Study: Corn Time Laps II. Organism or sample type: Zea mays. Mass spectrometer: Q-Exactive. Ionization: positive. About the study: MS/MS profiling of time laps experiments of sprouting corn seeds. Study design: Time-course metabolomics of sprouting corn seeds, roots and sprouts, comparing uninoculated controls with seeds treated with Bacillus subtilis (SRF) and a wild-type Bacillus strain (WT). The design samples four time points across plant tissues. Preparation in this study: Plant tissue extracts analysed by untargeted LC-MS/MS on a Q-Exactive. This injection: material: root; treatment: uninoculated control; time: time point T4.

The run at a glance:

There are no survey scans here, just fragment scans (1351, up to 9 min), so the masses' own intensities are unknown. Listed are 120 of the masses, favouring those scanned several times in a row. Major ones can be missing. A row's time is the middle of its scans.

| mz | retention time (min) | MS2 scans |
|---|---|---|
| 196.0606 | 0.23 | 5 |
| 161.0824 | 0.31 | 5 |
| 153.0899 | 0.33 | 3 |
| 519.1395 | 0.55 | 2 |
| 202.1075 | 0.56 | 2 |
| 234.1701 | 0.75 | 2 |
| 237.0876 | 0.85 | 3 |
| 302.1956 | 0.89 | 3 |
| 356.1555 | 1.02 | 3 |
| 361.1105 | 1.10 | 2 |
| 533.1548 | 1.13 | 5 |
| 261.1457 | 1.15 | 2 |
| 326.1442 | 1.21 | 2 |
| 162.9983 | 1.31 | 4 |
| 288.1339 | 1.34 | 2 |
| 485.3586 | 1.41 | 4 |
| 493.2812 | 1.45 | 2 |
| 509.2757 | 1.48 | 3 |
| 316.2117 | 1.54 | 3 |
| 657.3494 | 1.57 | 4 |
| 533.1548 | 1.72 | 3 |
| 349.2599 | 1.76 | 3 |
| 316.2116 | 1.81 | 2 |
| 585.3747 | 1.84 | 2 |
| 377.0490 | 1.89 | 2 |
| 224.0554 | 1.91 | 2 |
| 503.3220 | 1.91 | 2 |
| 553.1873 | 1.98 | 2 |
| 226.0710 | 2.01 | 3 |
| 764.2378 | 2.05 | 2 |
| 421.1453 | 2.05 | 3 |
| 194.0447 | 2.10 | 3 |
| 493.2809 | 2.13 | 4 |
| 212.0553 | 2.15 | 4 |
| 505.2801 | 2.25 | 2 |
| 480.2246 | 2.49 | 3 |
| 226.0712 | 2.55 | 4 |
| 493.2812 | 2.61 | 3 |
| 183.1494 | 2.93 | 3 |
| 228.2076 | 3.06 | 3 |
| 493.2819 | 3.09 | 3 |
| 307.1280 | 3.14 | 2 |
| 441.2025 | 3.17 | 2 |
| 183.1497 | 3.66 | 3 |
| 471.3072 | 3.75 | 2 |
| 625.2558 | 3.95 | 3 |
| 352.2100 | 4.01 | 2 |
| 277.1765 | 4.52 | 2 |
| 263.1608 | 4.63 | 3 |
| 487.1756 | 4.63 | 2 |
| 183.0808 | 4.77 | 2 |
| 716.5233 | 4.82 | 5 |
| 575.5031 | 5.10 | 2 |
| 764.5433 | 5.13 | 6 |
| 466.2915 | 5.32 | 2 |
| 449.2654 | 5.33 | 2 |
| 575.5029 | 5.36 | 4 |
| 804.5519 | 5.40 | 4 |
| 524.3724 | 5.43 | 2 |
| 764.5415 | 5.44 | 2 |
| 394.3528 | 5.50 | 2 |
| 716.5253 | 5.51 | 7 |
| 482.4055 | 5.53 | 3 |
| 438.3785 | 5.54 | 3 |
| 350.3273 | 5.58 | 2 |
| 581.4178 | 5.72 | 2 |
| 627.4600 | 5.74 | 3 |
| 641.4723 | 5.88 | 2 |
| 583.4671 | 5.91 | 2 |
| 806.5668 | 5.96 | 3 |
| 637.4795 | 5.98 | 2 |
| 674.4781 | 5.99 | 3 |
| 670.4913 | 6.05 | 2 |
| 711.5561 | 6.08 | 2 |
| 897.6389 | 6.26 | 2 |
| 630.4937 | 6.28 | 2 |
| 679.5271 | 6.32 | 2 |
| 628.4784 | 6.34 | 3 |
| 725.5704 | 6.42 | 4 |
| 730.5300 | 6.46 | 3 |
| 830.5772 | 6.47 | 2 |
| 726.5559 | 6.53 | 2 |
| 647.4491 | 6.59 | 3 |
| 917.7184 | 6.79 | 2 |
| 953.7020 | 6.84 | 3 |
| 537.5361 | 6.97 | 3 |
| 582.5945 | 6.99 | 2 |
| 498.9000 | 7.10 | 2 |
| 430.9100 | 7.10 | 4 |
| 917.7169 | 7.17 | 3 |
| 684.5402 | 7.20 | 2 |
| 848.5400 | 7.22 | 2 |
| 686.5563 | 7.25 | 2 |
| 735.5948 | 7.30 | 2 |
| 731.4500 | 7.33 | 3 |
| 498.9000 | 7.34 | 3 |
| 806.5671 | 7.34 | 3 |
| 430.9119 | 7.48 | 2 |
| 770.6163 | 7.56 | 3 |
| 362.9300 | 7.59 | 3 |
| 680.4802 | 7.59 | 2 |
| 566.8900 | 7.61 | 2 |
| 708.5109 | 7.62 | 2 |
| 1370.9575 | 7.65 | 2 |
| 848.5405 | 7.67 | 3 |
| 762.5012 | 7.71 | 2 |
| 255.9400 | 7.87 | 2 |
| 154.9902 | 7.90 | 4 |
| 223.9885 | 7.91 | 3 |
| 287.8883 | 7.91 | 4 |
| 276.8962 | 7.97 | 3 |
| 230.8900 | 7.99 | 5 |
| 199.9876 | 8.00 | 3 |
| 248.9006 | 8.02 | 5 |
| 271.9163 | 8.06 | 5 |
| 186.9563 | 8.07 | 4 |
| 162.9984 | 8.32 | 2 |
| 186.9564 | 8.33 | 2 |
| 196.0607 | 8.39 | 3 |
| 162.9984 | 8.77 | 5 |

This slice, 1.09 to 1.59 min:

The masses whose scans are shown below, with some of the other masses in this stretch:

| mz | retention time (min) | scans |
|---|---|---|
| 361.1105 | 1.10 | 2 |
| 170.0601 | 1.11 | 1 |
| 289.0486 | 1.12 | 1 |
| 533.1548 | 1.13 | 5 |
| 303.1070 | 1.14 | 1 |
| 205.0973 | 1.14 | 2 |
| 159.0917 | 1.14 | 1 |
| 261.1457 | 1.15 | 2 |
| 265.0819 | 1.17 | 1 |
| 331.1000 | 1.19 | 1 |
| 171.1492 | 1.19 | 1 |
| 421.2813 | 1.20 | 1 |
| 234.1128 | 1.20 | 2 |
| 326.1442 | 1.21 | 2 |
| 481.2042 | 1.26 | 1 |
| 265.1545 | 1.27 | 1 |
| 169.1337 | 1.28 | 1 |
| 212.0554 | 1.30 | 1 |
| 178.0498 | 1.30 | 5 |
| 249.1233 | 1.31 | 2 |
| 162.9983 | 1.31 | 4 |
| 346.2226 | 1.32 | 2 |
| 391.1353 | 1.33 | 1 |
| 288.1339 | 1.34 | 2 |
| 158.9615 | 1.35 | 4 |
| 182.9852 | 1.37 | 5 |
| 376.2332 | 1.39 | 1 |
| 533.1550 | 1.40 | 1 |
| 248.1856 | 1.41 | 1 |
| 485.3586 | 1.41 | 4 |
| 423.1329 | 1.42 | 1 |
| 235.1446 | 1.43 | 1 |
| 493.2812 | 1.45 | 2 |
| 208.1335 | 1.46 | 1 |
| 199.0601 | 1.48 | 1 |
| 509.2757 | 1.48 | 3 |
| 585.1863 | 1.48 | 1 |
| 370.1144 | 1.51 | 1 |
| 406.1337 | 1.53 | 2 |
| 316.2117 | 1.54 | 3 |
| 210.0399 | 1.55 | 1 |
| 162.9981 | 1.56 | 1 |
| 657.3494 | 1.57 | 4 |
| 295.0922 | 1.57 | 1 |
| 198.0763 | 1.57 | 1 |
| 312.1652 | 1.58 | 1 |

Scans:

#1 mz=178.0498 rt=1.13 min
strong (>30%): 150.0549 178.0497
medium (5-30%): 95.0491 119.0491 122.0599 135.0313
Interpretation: Ion C9H8NO3+, likely [M+H]+ of C9H7NO3; structure open. Estimated probability 0.81.
Candidates for C9H7NO3 [M+H]+, with the chance of each:
- 18% 5-Methoxyisatin, COc1ccc2c(c1)C(=O)C(=O)N2
- 82% not listed
Peak formulas, by exact mass:
- 95.0491 = C6H7O+
- 119.0491 = C8H7O+
- 122.0599 = C7H8NO+
- 150.0549 = C8H8NO2+
- 178.0497 = C9H8NO3+ precursor

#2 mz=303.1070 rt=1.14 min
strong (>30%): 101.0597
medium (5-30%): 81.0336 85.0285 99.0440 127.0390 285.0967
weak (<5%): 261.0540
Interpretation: The ion is C13H19O8+. This ion alone may not settle the call. Estimated probability 0.90.
Peak formulas, by exact mass:
- 81.0336 = C5H5O+
- 85.0285 = C4H5O2+
- 99.0440 = C5H7O2+
- 101.0597 = C5H9O2+
- 127.0390 = C6H7O3+
- 285.0967 = C13H17O7+

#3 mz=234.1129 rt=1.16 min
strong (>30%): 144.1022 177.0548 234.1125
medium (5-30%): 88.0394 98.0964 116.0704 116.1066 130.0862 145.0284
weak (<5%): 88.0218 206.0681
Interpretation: Ion C13H16NO3+, likely [M+H]+ of C13H15NO3; structure open. Estimated probability 0.70.
Candidates, with the chance of each:
- 10% COc1cc(C=CC(=O)NC2CC2)ccc1O as [M+H]+ (in silico)
- 8% Feruloyl allylamine, C=CCNC(=O)C=Cc1ccc(O)c(OC)c1 as [M+H]+
- 4% COc1cc(C=CC(=O)NCCCO)ccc1O as [M+H-H2O]+ (in silico)
- 78% not listed
Peak formulas, by exact mass:
- 88.0394 = C3H6NO2+
- 98.0964 = C6H12N+
- 116.0704 = C5H10NO2+
- 130.0862 = C6H12NO2+
- 145.0284 = C9H5O2+
- 177.0548 = C10H9O3+
- 234.1125 = C13H16NO3+ precursor

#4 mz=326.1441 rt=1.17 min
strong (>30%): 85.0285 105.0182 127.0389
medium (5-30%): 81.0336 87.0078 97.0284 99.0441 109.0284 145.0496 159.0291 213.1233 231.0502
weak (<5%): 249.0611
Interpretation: Ion C12H24NO9+, likely [M+NH4]+ of C12H20O9; structure open. Estimated probability 0.99. Class: Organooxygen compounds.
Candidates for C12H20O9 [M+NH4]+, with the chance of each:
- 15% CC(C)OC1OC(COC(=O)CC(=O)O)C(O)C(O)C1O (in silico)
- 7% CCCOC1OC(COC(=O)CC(=O)O)C(O)C(O)C1O (in silico)
- 78% not listed
Peak formulas, by exact mass:
- 81.0336 = C5H5O+
- 85.0285 = C4H5O2+
- 87.0078 = C3H3O3+
- 97.0284 = C5H5O2+
- 99.0441 = C5H7O2+
- 105.0182 = C3H5O4+
- 109.0284 = C6H5O2+
- 127.0389 = C6H7O3+
- 145.0496 = C6H9O4+
- 159.0291 = C6H7O5+
- 231.0502 = C9H11O7+
- 249.0611 = C9H13O8+

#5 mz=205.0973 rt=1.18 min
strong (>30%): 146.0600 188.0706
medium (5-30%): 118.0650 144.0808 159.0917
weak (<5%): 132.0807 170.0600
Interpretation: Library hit: Tryptophan; C11H12N2O2; [M+H]+; NC(Cc1c[nH]c2ccccc12)C(=O)O. Alternative with the same formula: O=C(O)CNCc1c[nH]c2ccccc12. Belongs to Organoheterocyclic compounds / Indoles and derivatives.
Peak formulas, by exact mass:
- 118.0650 = C8H8N+
- 132.0807 = C9H10N+
- 144.0808 = C10H10N+
- 146.0600 = C9H8NO+
- 159.0917 = C10H11N2+
- 170.0600 = C11H8NO+
- 188.0706 = C11H10NO2+

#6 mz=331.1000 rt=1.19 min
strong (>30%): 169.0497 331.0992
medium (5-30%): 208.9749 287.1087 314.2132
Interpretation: Comes out with scan 4, and together they fit one molecule, C12H20O9, as [M+NH4]+ there and [M+Na]+ here. That would make the ion C12H20NaO9+.
Peak formulas, by exact mass:
- 169.0497 = C8H9O4+
- 287.1087 = C11H20NaO7+
- 331.0992 = C12H20NaO9+ precursor

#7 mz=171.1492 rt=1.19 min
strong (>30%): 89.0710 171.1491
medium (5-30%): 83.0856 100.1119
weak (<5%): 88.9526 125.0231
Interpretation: Ion C9H19N2O+, likely [M+H]+ of C9H18N2O; structure open. Estimated probability 0.93.
Candidates for C9H18N2O [M+H]+, with the chance of each:
- 4% 2-amino-N-cyclohexylpropanamide, CC(N)C(=O)NC1CCCCC1
- 4% 2-(methylamino)-N-(1-methylcyclopentyl)acetamide, CNCC(=O)NC1(C)CCCC1
- 4% 1-Cyclohexyl-3-ethylurea, CCNC(=O)NC1CCCCC1
- 88% not listed
Peak formulas, by exact mass:
- 83.0856 = C6H11+
- 89.0710 = C3H9N2O+
- 100.1119 = C6H14N+
- 171.1491 = C9H19N2O+ precursor

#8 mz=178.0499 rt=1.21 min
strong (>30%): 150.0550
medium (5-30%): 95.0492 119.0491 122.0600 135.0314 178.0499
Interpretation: Ion C9H8NO3+, likely [M+H]+ of C9H7NO3; structure open. Estimated probability 0.81.
Candidates for C9H7NO3 [M+H]+, with the chance of each:
- 18% 5-Methoxyisatin, COc1ccc2c(c1)C(=O)C(=O)N2
- 82% not listed
Peak formulas, by exact mass:
- 95.0492 = C6H7O+
- 119.0491 = C8H7O+
- 122.0600 = C7H8NO+
- 150.0550 = C8H8NO2+
- 178.0499 = C9H8NO3+ precursor

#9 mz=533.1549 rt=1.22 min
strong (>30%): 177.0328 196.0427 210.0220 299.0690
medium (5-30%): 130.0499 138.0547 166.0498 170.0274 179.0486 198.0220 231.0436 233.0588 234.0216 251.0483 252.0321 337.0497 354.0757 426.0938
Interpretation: Ion C20H29N4O11S+, likely [M+H]+ of C20H28N4O11S; structure open. Estimated probability 0.81. Class: Carboxylic acids and derivatives.
Peak formulas, by exact mass:
- 130.0499 = C5H8NO3+
- 138.0547 = C7H8NO2+
- 166.0498 = C8H8NO3+
- 170.0274 = C7H8NO2S+
- 196.0427 = C9H10NO2S+
- 198.0220 = C8H8NO3S+
- 210.0220 = C9H8NO3S+
- 299.0690 = C12H15N2O5S+
- 354.0757 = C14H16N3O6S+

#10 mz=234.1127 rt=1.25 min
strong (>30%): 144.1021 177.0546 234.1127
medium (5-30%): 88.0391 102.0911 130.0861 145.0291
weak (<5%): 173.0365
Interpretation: Ion C13H16NO3+, likely [M+H]+ of C13H15NO3; structure open. Estimated probability 0.71.
Candidates, with the chance of each:
- 10% COc1cc(C=CC(=O)NC2CC2)ccc1O as [M+H]+ (in silico)
- 8% Feruloyl allylamine, C=CCNC(=O)C=Cc1ccc(O)c(OC)c1 as [M+H]+
- 4% COc1cc(C=CC(=O)NCCCO)ccc1O as [M+H-H2O]+ (in silico)
- 78% not listed
Peak formulas, by exact mass:
- 88.0391 = C3H6NO2+
- 102.0911 = C5H12NO+
- 130.0861 = C6H12NO2+
- 145.0291 = C9H5O2+
- 177.0546 = C10H9O3+
- 234.1127 = C13H16NO3+ precursor

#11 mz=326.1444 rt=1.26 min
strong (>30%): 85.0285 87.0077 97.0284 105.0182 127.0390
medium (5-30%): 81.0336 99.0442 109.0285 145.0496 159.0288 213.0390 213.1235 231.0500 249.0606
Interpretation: Ion C12H24NO9+, likely [M+NH4]+ of C12H20O9; structure open. Estimated probability 0.99. Class: Organooxygen compounds.
Candidates for C12H20O9 [M+NH4]+, with the chance of each:
- 15% CC(C)OC1OC(COC(=O)CC(=O)O)C(O)C(O)C1O (in silico)
- 7% CCCOC1OC(COC(=O)CC(=O)O)C(O)C(O)C1O (in silico)
- 78% not listed
Peak formulas, by exact mass:
- 81.0336 = C5H5O+
- 85.0285 = C4H5O2+
- 87.0077 = C3H3O3+
- 97.0284 = C5H5O2+
- 99.0442 = C5H7O2+
- 105.0182 = C3H5O4+
- 109.0285 = C6H5O2+
- 127.0390 = C6H7O3+
- 145.0496 = C6H9O4+
- 159.0288 = C6H7O5+
- 213.0390 = C9H9O6+
- 231.0500 = C9H11O7+
- 249.0606 = C9H13O8+

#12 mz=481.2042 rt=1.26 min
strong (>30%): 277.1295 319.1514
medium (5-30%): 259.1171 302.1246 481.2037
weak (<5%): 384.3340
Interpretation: Neutral losses: C6H10O5 to 319.1514. Formula candidates: C19H33N2O12+ 0.21.

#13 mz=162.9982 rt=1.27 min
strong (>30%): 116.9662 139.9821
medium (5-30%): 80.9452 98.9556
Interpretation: Reads as inorganic or metal-containing ion. Estimated probability 0.80.

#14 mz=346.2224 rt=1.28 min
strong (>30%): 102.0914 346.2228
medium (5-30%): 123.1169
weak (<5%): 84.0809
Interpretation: Ion C17H32NO6+, likely [M+H]+ of C17H31NO6; structure open. Estimated probability 0.99.
Candidates for C17H31NO6 [M+H]+, with the chance of each:
- 16% CC1(C)CC(OC(=O)CCC(=O)OCCO)CC(C)(C)N1CCO (in silico)
- 5% CC1(C)CC(OCCOC(=O)CCC(=O)O)CC(C)(C)N1CCO (in silico)
- 79% not listed
Peak formulas, by exact mass:
- 84.0809 = C5H10N+
- 102.0914 = C5H12NO+
- 123.1169 = C9H15+
- 346.2228 = C17H32NO6+ precursor

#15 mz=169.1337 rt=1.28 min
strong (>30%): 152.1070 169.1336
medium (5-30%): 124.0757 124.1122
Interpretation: The ion is C9H17N2O+. Estimated probability 0.98.
Peak formulas, by exact mass:
- 124.0757 = C7H10NO+
- 124.1122 = C8H14N+
- 152.1070 = C9H14NO+
- 169.1336 = C9H17N2O+ precursor

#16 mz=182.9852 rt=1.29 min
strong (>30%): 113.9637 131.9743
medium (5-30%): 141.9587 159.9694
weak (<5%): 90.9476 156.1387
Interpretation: Reads as inorganic or metal-containing ion. Estimated probability 0.80.

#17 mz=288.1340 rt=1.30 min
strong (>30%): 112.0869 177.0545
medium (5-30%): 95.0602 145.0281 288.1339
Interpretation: The ion is C15H18N3O3+. Estimated probability 0.99.
Peak formulas, by exact mass:
- 95.0602 = C5H7N2+
- 112.0869 = C5H10N3+
- 145.0281 = C9H5O2+
- 177.0545 = C10H9O3+
- 288.1339 = C15H18N3O3+ precursor

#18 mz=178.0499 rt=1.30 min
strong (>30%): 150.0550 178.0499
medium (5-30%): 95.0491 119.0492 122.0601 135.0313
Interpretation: The ion is C9H8NO3+. Estimated probability 1.00.
Peak formulas, by exact mass:
- 95.0491 = C6H7O+
- 119.0492 = C8H7O+
- 122.0601 = C7H8NO+
- 150.0550 = C8H8NO2+
- 178.0499 = C9H8NO3+ precursor

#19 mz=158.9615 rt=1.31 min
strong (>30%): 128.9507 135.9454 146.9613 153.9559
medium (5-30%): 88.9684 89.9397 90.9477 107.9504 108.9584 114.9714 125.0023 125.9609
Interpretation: Reads as salt cluster ion. Estimated probability 0.80.

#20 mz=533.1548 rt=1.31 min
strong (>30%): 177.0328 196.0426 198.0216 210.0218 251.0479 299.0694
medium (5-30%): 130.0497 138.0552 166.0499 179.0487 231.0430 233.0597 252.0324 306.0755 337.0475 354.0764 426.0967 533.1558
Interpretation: Ion C20H29N4O11S+, likely [M+H]+ of C20H28N4O11S; structure open. Estimated probability 0.81. Class: Carboxylic acids and derivatives.
Peak formulas, by exact mass:
- 130.0497 = C5H8NO3+
- 138.0552 = C7H8NO2+
- 166.0499 = C8H8NO3+
- 196.0426 = C9H10NO2S+
- 198.0216 = C8H8NO3S+
- 210.0218 = C9H8NO3S+
- 299.0694 = C12H15N2O5S+
- 426.0967 = C17H20N3O8S+
- 533.1558 = C20H29N4O11S+ precursor

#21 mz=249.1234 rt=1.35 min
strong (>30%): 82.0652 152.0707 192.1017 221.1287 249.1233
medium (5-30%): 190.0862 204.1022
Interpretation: Ion C13H17N2O3+, likely [M+H]+ of C13H16N2O3; structure open. Estimated probability 0.76.
Peak formulas, by exact mass:
- 82.0652 = C5H8N+
- 152.0707 = C8H10NO2+
- 190.0862 = C11H12NO2+
- 192.1017 = C11H14NO2+
- 204.1022 = C12H14NO2+
- 221.1287 = C12H17N2O2+
- 249.1233 = C13H17N2O3+ precursor

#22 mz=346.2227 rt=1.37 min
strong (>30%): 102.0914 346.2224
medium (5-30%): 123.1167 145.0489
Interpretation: The ion is C17H32NO6+. Estimated probability 0.99.
Peak formulas, by exact mass:
- 102.0914 = C5H12NO+
- 123.1167 = C9H15+
- 145.0489 = C6H9O4+
- 346.2224 = C17H32NO6+ precursor

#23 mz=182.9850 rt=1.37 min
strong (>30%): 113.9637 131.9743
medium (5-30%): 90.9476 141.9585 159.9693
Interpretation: Reads as inorganic or metal-containing ion. Estimated probability 0.80.

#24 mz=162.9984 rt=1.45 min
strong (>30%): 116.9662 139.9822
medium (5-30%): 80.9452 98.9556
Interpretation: Reads as inorganic or metal-containing ion. Estimated probability 0.80.

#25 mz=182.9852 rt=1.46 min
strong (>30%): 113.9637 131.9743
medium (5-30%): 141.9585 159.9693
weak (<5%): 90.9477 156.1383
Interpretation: Reads as inorganic or metal-containing ion. Estimated probability 0.80.

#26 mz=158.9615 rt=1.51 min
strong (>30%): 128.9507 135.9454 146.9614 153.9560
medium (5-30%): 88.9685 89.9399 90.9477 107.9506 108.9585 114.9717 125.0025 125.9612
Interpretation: Reads as salt cluster ion. Estimated probability 0.80.

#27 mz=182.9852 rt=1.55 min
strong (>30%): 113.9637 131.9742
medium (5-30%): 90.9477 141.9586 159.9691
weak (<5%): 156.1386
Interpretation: Reads as inorganic or metal-containing ion. Estimated probability 0.80.

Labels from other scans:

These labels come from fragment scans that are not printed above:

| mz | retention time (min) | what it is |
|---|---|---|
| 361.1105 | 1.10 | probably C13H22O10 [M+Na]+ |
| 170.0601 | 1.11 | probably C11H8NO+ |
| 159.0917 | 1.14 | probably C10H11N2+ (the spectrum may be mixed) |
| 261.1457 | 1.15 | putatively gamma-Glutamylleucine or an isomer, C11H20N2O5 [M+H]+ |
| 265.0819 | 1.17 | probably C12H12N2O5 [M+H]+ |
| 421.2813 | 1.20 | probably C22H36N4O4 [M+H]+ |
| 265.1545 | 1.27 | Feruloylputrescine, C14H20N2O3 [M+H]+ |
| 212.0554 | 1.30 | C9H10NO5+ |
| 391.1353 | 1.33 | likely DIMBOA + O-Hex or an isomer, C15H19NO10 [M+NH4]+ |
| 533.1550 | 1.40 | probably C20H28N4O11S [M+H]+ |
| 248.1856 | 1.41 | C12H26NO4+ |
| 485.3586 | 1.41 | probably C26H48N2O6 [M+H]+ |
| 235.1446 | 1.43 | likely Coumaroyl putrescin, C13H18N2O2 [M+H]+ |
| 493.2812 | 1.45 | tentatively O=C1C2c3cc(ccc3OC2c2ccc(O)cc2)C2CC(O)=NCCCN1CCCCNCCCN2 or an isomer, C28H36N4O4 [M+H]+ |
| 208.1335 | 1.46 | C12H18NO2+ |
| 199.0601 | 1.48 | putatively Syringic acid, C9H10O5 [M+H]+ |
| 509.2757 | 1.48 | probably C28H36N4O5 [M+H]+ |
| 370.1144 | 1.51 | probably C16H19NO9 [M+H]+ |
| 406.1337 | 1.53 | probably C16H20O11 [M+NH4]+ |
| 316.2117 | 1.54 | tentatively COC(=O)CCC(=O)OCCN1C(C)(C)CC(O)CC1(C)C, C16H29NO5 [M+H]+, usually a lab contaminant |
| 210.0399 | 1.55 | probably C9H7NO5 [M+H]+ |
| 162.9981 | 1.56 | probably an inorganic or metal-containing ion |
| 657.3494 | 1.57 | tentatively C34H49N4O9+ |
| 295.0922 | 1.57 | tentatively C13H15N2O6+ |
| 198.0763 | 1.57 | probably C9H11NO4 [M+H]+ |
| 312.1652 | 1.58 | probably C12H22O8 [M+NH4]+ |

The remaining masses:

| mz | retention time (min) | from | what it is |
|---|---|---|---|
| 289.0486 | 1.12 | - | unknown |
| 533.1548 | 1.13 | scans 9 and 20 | probably C20H28N4O11S [M+H]+ |
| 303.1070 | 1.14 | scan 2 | probably C13H19O8+ |
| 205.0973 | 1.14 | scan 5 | putatively Tryptophan or an isomer, C11H12N2O2 [M+H]+ |
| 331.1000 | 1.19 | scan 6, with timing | probably [M+Na]+ of the molecule that gives 326.1442 (C12H20O9) |
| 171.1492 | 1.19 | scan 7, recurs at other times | probably C9H18N2O [M+H]+ (perhaps background, or a peak's tail) |
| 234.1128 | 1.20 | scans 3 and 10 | probably C13H15NO3 [M+H]+ |
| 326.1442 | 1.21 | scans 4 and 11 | probably C12H20O9 [M+NH4]+ |
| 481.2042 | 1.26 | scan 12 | unknown |
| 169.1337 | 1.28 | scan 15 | C9H17N2O+ |
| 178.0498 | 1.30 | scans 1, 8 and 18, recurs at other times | probably C9H7NO3 [M+H]+ (perhaps background, or a peak's tail) |
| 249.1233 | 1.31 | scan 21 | probably C13H16N2O3 [M+H]+ |
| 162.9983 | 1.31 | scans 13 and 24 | probably an inorganic or metal-containing ion |
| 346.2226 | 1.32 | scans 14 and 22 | probably C17H31NO6 [M+H]+ |
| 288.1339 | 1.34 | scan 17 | C15H18N3O3+ |
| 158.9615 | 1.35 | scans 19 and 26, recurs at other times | probably a salt cluster ion (perhaps background, or a peak's tail) |
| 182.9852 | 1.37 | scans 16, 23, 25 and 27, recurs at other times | probably an inorganic or metal-containing ion (perhaps background, or a peak's tail) |
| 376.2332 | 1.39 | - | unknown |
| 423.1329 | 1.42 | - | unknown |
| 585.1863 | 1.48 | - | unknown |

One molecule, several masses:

- At 1.21 min, 2 masses probably come from one molecule, C12H20O9: 326.1442 [M+NH4]+ and 331.1000 [M+Na]+.